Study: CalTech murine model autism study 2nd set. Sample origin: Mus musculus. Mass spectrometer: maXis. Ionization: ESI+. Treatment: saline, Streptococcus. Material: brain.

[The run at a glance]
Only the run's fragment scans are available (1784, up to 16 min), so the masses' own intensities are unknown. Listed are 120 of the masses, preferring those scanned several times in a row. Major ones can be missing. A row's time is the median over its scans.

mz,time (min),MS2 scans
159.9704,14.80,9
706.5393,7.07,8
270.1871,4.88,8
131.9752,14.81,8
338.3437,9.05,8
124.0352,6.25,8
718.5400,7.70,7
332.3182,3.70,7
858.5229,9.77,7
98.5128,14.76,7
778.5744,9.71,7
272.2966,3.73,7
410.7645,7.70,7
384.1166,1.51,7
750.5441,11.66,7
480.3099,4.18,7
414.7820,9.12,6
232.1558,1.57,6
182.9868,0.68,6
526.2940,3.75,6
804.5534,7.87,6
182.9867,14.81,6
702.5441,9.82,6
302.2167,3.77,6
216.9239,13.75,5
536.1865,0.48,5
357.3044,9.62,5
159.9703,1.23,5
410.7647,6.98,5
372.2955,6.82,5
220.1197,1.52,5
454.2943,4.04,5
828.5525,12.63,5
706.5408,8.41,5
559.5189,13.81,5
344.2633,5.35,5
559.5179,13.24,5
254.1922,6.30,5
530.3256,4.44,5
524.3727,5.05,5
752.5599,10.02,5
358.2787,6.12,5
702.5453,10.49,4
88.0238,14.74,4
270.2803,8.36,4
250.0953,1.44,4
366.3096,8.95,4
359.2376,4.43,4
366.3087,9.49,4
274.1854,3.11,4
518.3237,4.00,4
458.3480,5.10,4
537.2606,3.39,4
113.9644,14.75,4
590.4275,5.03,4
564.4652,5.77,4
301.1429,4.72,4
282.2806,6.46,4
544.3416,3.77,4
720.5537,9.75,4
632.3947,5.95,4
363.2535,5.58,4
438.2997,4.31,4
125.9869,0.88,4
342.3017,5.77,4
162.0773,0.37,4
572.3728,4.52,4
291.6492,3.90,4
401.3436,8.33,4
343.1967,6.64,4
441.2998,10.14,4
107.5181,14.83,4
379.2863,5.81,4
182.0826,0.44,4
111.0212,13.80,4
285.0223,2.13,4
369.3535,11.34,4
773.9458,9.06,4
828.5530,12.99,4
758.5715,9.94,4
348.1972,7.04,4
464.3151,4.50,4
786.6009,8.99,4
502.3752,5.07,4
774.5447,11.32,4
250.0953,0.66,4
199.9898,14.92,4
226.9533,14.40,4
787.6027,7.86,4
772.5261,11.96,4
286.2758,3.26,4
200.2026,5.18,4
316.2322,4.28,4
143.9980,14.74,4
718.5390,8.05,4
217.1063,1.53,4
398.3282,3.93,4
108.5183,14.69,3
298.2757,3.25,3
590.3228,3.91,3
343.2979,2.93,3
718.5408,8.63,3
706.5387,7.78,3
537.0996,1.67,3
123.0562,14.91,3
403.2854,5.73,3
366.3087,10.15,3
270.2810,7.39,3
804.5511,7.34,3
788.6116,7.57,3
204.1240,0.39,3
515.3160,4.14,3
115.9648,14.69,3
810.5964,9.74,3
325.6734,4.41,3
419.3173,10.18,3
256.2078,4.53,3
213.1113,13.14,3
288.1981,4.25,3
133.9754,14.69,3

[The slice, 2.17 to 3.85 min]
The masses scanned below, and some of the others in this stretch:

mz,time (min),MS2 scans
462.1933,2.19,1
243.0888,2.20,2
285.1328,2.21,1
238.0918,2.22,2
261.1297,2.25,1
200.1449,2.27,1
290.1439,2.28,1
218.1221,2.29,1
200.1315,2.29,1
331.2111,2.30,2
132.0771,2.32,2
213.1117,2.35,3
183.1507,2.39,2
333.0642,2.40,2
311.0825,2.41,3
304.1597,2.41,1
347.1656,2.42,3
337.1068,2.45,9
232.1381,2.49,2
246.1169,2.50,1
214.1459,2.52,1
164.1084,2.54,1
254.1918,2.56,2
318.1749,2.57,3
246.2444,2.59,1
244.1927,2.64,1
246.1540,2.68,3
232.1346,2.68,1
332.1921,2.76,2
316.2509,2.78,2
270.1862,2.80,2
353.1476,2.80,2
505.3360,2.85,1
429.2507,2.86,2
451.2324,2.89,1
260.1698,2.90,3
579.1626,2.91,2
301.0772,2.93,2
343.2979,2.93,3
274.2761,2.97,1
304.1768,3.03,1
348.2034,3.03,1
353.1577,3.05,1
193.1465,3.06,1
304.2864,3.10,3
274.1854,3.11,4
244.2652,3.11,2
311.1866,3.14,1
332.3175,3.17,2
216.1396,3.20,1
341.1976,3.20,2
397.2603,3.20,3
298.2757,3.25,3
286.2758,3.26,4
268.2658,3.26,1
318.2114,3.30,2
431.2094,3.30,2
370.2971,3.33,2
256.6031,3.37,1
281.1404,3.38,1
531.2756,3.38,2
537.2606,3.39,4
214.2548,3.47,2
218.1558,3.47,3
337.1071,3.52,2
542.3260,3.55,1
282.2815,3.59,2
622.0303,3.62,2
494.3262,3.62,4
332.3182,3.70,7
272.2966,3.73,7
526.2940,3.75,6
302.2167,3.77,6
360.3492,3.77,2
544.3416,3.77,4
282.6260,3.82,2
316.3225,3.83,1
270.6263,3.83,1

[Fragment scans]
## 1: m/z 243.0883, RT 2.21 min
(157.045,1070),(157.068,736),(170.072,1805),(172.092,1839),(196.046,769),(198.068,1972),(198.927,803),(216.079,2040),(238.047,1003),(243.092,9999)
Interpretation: Mass differences fit HCN to 216.079, CH3NO to 198.068.

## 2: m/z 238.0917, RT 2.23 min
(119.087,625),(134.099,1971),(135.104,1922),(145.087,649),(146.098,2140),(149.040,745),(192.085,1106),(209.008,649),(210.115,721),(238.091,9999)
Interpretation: Formula candidates: C12H16NO2S+ 0.61. The first would be C12H15NO2S as [M+H]+. Assuming C12H16NO2S+: assigned ions: 192.085 C11H14NS+, 146.098 C10H12N+, 119.087 C9H11+.

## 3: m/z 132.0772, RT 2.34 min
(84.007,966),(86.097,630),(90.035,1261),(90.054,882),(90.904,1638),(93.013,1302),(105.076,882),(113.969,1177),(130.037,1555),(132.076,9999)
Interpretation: Best ion formula, uncertain: C4H10N3O2+. A better scan would help confirm this.

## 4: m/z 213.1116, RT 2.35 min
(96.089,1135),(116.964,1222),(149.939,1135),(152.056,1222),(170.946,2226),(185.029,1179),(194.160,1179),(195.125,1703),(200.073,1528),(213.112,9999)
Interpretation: Best ion formula, uncertain: C11H17O4+. A better scan would help confirm this. Much of the strong signal is not assigned to this ion.

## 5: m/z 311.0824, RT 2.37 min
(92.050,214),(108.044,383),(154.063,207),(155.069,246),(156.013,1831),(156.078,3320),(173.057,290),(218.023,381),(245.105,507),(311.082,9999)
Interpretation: Peaks explained: 245.105 C12H13N4O2+, 156.078 C6H10N3O2+, 156.013 C6H6NO2S+, 108.044 C6H6NO+. C12H14N4O4S, seen as [M+H]+. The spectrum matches Sulfadimethoxine, COc1cc(NS(=O)(=O)c2ccc(N)cc2)nc(OC)n1 (MSI level 2). The spectrum does not separate it from Sulfadoxine (COc1ncnc(NS(=O)(=O)c2ccc(N)cc2)c1OC).

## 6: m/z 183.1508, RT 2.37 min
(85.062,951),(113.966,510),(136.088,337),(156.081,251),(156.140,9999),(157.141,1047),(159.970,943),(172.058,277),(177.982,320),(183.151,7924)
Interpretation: Mass differences fit HCN to 156.140. Ion C10H19N2O+, likely [M+H]+ of C10H18N2O; structure open. A better scan would help confirm this.

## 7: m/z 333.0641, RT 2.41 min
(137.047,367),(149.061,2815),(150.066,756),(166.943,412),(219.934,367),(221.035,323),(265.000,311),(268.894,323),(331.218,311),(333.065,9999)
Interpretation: Appears at about the same time as scan 5, and the two masses fit one molecule, C12H14N4O4S, as [M+H]+ there and [M+Na]+ here. Mass differences fit C5H8 to 265.000. Likely Sulfadimethoxine, COc1cc(NS(=O)(=O)c2ccc(N)cc2)nc(OC)n1 (C12H14N4O4S, [M+Na]+). Likely class: Benzene and substituted derivatives. Another ion of the same compound would help confirm this.

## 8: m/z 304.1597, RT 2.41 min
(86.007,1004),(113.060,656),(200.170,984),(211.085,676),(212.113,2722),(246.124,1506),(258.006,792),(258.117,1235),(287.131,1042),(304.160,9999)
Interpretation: Mass differences fit C2H6O to 258.117.

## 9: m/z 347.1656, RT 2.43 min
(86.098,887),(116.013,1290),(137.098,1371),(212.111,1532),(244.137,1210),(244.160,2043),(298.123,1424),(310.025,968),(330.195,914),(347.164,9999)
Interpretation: Fragments with one fitting formula: 86.098 C5H12N+.

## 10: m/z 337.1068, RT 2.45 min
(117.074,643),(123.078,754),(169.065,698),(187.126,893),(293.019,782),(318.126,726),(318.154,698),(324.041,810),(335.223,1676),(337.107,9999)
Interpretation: Best ion formula, uncertain: C18H18NaO5+. Another ion of the same compound would help confirm this.

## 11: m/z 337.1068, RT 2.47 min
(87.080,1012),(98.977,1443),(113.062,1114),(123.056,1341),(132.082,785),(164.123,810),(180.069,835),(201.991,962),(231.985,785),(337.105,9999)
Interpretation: Best ion formula, uncertain: C18H18NaO5+. Another ion of the same compound would help confirm this.

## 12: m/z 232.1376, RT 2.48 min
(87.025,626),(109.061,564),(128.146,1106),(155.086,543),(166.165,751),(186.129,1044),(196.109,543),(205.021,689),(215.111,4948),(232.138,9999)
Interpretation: Mass differences fit NH3 to 215.111. Fragments with one fitting formula: 128.146 C8H18N+. Formula candidates: C11H22NO2S+ 0.08.

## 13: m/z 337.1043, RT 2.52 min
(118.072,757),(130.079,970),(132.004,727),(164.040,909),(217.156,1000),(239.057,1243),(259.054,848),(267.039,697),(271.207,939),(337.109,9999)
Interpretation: Best ion formula, uncertain: C18H18NaO5+. Another ion of the same compound would help confirm this.

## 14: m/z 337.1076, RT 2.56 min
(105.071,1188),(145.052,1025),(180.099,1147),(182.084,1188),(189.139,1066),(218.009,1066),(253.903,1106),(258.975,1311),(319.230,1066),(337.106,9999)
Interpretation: Best ion formula, uncertain: C18H18NaO5+. Another ion of the same compound would help confirm this.

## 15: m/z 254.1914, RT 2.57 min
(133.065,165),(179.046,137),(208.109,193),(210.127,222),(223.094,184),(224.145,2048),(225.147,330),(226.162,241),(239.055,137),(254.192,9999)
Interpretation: Mass differences fit C2H4 to 226.162. Best ion formula, uncertain: C18H24N+. A better scan would help confirm this.

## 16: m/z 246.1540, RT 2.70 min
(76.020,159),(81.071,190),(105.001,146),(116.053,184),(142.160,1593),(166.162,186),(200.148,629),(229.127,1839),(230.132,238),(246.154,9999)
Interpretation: Mass differences fit NH3 to 229.127, CH2O2 to 200.148. Assigned product ions: 229.127 C12H21O2S+, 200.148 C11H22NS+, 142.160 C9H20N+, 81.071 C6H9+. Tentatively 2-octyl-1,3-thiazolidine-4-carboxylic acid, CCCCCCCCC1NC(C(=O)O)CS1 (C12H23NO2S, [M+H]+). Likely class: Carboxylic acids and derivatives.
Candidates for C12H23NO2S [M+H]+, with the chance of each:
- 2-octyl-1,3-thiazolidine-4-carboxylic acid, CCCCCCCCC1NC(C(=O)O)CS1: 0.53
- something else: 0.47

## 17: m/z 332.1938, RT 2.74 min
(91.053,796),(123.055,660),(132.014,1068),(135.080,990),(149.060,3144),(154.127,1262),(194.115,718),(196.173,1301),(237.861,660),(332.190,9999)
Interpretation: Not annotated.

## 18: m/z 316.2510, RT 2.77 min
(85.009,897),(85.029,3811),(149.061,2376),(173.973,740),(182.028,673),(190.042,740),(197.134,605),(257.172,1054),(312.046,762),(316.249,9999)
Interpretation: Best ion formula, uncertain: C17H34NO4+. A better scan would help confirm this.

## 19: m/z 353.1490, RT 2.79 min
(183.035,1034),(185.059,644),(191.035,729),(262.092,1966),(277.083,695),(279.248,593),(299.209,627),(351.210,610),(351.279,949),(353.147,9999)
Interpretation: Not annotated.

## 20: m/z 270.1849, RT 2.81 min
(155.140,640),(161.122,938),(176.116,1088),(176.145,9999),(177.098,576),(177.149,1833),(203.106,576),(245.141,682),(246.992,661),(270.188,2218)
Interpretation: Ion C18H24NO+, likely [M+H]+ of C18H23NO; structure open. A better scan would help confirm this.

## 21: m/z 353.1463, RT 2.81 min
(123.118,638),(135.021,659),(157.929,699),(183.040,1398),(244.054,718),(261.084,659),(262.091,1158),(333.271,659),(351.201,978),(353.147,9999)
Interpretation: Best ion formula, uncertain: C25H22P+.

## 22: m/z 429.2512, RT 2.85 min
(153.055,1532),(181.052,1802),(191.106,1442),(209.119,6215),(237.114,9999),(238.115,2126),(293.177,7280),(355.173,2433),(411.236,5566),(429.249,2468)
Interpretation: Assigned ions: 411.236 C22H35O7+, 293.177 C17H25O4+, 237.114 C13H17O4+, 209.119 C12H17O3+, 181.052 C9H9O4+, 153.055 C8H9O3+. Ion C22H37O8+, likely [M+H]+ of C22H36O8; structure open.

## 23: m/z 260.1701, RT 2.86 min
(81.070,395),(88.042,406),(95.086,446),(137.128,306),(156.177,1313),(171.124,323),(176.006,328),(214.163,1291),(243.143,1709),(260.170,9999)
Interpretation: Mass differences fit NH3 to 243.143, CH2O2 to 214.163. Best ion formula, uncertain: C13H26NO2S+. A better scan would help confirm this.

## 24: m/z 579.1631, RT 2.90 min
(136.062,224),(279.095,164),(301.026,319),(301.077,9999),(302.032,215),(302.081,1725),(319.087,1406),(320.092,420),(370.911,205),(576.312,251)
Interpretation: Best ion formula, uncertain: C36H30NaO2P2+.

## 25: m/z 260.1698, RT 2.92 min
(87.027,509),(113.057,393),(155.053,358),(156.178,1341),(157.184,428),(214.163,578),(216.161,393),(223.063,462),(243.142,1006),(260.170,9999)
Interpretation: Mass differences fit CH2O2 to 214.163. Best ion formula, uncertain: C13H26NO2S+. A better scan would help confirm this.

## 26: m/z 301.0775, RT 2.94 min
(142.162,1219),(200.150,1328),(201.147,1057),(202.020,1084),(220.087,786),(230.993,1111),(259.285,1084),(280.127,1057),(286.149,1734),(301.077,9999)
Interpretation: Best ion formula, uncertain: C18H15NaOP+. Another ion of the same compound would help confirm this.

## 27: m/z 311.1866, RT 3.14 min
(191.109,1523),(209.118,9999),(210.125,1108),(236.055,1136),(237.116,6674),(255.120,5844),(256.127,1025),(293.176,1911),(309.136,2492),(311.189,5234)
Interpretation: Mass differences fit H2O to 293.176. Assigned product ions: 293.176 C17H25O4+, 209.118 C12H17O3+, 191.109 C12H15O2+. Best ion formula, uncertain: C17H27O5+.

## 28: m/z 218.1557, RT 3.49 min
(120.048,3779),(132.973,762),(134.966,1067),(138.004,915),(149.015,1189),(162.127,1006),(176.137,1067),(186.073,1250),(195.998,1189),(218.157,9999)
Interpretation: The ion is C14H20NO+. A better scan would help confirm this.

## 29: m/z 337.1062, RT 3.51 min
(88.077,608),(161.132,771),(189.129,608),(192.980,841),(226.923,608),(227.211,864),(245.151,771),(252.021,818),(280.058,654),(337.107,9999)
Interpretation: The ion is C18H18NaO5+. Another ion of the same compound would help confirm this.

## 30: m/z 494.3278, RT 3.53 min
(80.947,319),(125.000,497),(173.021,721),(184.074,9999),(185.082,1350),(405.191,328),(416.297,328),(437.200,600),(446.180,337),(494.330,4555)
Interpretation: Fragments: 185.082 C9H13O4+, 184.074 C5H15NO4P+, 173.021 C3H10O6P+, 125.000 C2H6O4P+. A weak lead: LPC 16:1, C24H48NO7P, [M+H]+.

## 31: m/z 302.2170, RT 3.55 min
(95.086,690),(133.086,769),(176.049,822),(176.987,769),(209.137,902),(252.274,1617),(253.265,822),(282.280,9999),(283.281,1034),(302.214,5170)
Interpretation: Best ion formula, uncertain: C16H32NO2S+. A better scan would help confirm this. Much of the strong signal is not assigned to this ion.

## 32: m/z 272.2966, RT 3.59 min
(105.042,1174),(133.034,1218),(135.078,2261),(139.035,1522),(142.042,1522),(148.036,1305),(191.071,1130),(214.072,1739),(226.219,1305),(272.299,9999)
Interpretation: Best ion formula, uncertain: C17H38NO+. A better scan would help confirm this. Much of the strong signal is not assigned to this ion.

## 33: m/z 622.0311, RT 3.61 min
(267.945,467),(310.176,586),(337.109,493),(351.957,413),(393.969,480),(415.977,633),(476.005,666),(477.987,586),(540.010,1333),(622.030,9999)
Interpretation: No confident match or formula.

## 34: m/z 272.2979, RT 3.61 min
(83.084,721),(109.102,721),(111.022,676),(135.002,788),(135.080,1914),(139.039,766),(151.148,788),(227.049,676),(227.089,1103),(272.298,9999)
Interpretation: Best ion formula, uncertain: C17H38NO+. A better scan would help confirm this.

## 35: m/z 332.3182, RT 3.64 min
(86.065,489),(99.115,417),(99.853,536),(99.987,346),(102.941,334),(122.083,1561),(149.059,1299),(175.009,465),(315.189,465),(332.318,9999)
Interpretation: Best ion formula, uncertain: C19H42NO3+. A better scan would help confirm this.

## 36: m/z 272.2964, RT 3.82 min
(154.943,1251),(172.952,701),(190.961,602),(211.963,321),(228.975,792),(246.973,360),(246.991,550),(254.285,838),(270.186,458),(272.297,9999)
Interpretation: Mass differences fit H2O to 254.285. Best ion formula, uncertain: C17H38NO+. A better scan would help confirm this.

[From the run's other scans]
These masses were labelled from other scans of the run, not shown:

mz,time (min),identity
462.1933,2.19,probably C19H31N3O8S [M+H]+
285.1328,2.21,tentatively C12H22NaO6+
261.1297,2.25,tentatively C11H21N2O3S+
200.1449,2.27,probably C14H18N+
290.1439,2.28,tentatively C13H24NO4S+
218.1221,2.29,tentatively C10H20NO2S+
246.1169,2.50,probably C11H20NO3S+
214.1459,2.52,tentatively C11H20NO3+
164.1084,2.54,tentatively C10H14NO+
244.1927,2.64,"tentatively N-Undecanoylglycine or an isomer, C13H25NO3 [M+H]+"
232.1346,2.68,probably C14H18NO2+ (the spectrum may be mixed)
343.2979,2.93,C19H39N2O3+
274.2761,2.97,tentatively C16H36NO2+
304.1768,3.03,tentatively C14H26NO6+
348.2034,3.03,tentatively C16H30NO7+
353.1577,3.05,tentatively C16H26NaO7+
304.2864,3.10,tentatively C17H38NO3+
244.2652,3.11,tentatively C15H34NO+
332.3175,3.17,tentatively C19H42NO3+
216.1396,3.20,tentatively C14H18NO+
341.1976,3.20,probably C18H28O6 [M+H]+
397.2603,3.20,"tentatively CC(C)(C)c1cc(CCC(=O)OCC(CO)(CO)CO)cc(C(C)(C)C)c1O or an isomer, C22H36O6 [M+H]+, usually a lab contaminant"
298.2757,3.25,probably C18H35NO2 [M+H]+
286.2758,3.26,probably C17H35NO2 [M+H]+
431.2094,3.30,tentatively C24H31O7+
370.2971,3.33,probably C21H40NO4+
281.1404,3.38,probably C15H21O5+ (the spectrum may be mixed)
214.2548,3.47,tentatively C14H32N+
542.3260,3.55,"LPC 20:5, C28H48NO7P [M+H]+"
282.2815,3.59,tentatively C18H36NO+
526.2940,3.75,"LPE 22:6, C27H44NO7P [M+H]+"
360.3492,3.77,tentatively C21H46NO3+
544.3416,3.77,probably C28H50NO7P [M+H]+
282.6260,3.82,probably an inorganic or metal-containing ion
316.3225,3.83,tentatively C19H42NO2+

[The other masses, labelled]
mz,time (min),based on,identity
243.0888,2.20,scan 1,unlabelled
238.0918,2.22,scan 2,unlabelled
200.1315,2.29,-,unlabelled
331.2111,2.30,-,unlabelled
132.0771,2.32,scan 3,tentatively C4H10N3O2+
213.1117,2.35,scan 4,tentatively C11H17O4+ (the spectrum may be mixed)
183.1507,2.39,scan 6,probably C10H18N2O [M+H]+
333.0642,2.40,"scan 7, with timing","probably [M+Na]+ of the molecule that gives 311.0825 (putatively Sulfadimethoxine or an isomer), often an added standard"
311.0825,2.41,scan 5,"putatively Sulfadimethoxine or an isomer, C12H14N4O4S [M+H]+, often an added standard"
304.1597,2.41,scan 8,unlabelled
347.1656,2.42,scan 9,unlabelled
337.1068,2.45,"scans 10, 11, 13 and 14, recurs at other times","tentatively C18H18NaO5+ (perhaps background, or a peak's tail)"
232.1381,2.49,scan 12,unlabelled
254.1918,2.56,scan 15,tentatively C18H24N+
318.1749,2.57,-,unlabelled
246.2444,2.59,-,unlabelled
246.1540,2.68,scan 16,"tentatively 2-octyl-1,3-thiazolidine-4-carboxylic acid, C12H23NO2S [M+H]+"
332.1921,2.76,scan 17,unlabelled
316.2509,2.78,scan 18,tentatively C17H34NO4+
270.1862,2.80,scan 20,probably C18H23NO [M+H]+
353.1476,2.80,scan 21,tentatively C25H22P+
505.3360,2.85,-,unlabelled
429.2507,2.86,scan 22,probably C22H36O8 [M+H]+
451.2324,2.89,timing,probably [M+Na]+ of the molecule that gives 429.2507 (C22H36O8)
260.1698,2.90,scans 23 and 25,tentatively C13H26NO2S+
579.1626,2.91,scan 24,tentatively C36H30NaO2P2+
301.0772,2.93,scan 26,tentatively C18H15NaOP+
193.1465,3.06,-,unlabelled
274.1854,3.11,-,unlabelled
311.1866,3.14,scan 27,tentatively C17H27O5+
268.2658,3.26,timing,probably [M+H-H2O]+ of the molecule that gives 286.2758 (C17H35NO2)
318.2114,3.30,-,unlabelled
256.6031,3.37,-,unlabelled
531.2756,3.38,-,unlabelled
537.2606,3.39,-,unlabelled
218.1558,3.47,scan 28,probably C14H20NO+
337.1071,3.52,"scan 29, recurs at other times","probably C18H18NaO5+ (perhaps background, or a peak's tail)"
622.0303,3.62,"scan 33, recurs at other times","unlabelled (perhaps background, or a peak's tail)"
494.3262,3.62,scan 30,"tentatively LPC 16:1, C24H48NO7P [M+H]+"
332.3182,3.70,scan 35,tentatively C19H42NO3+
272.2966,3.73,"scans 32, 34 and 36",tentatively C17H38NO+ (the spectrum may be mixed)
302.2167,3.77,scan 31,tentatively C16H32NO2S+ (the spectrum may be mixed)
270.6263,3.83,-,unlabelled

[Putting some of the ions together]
- At 2.41 min, 2 masses probably come from one molecule, putatively Sulfadimethoxine or an isomer (C12H14N4O4S), often an added standard: 311.0825 [M+H]+ and 333.0642 [M+Na]+.
- At 2.86 min, 2 masses probably come from one molecule, C22H36O8: 429.2507 [M+H]+ and 451.2324 [M+Na]+.
- At 3.26 min, 2 masses probably come from one molecule, C17H35NO2: 286.2758 [M+H]+ and 268.2658 [M+H-H2O]+.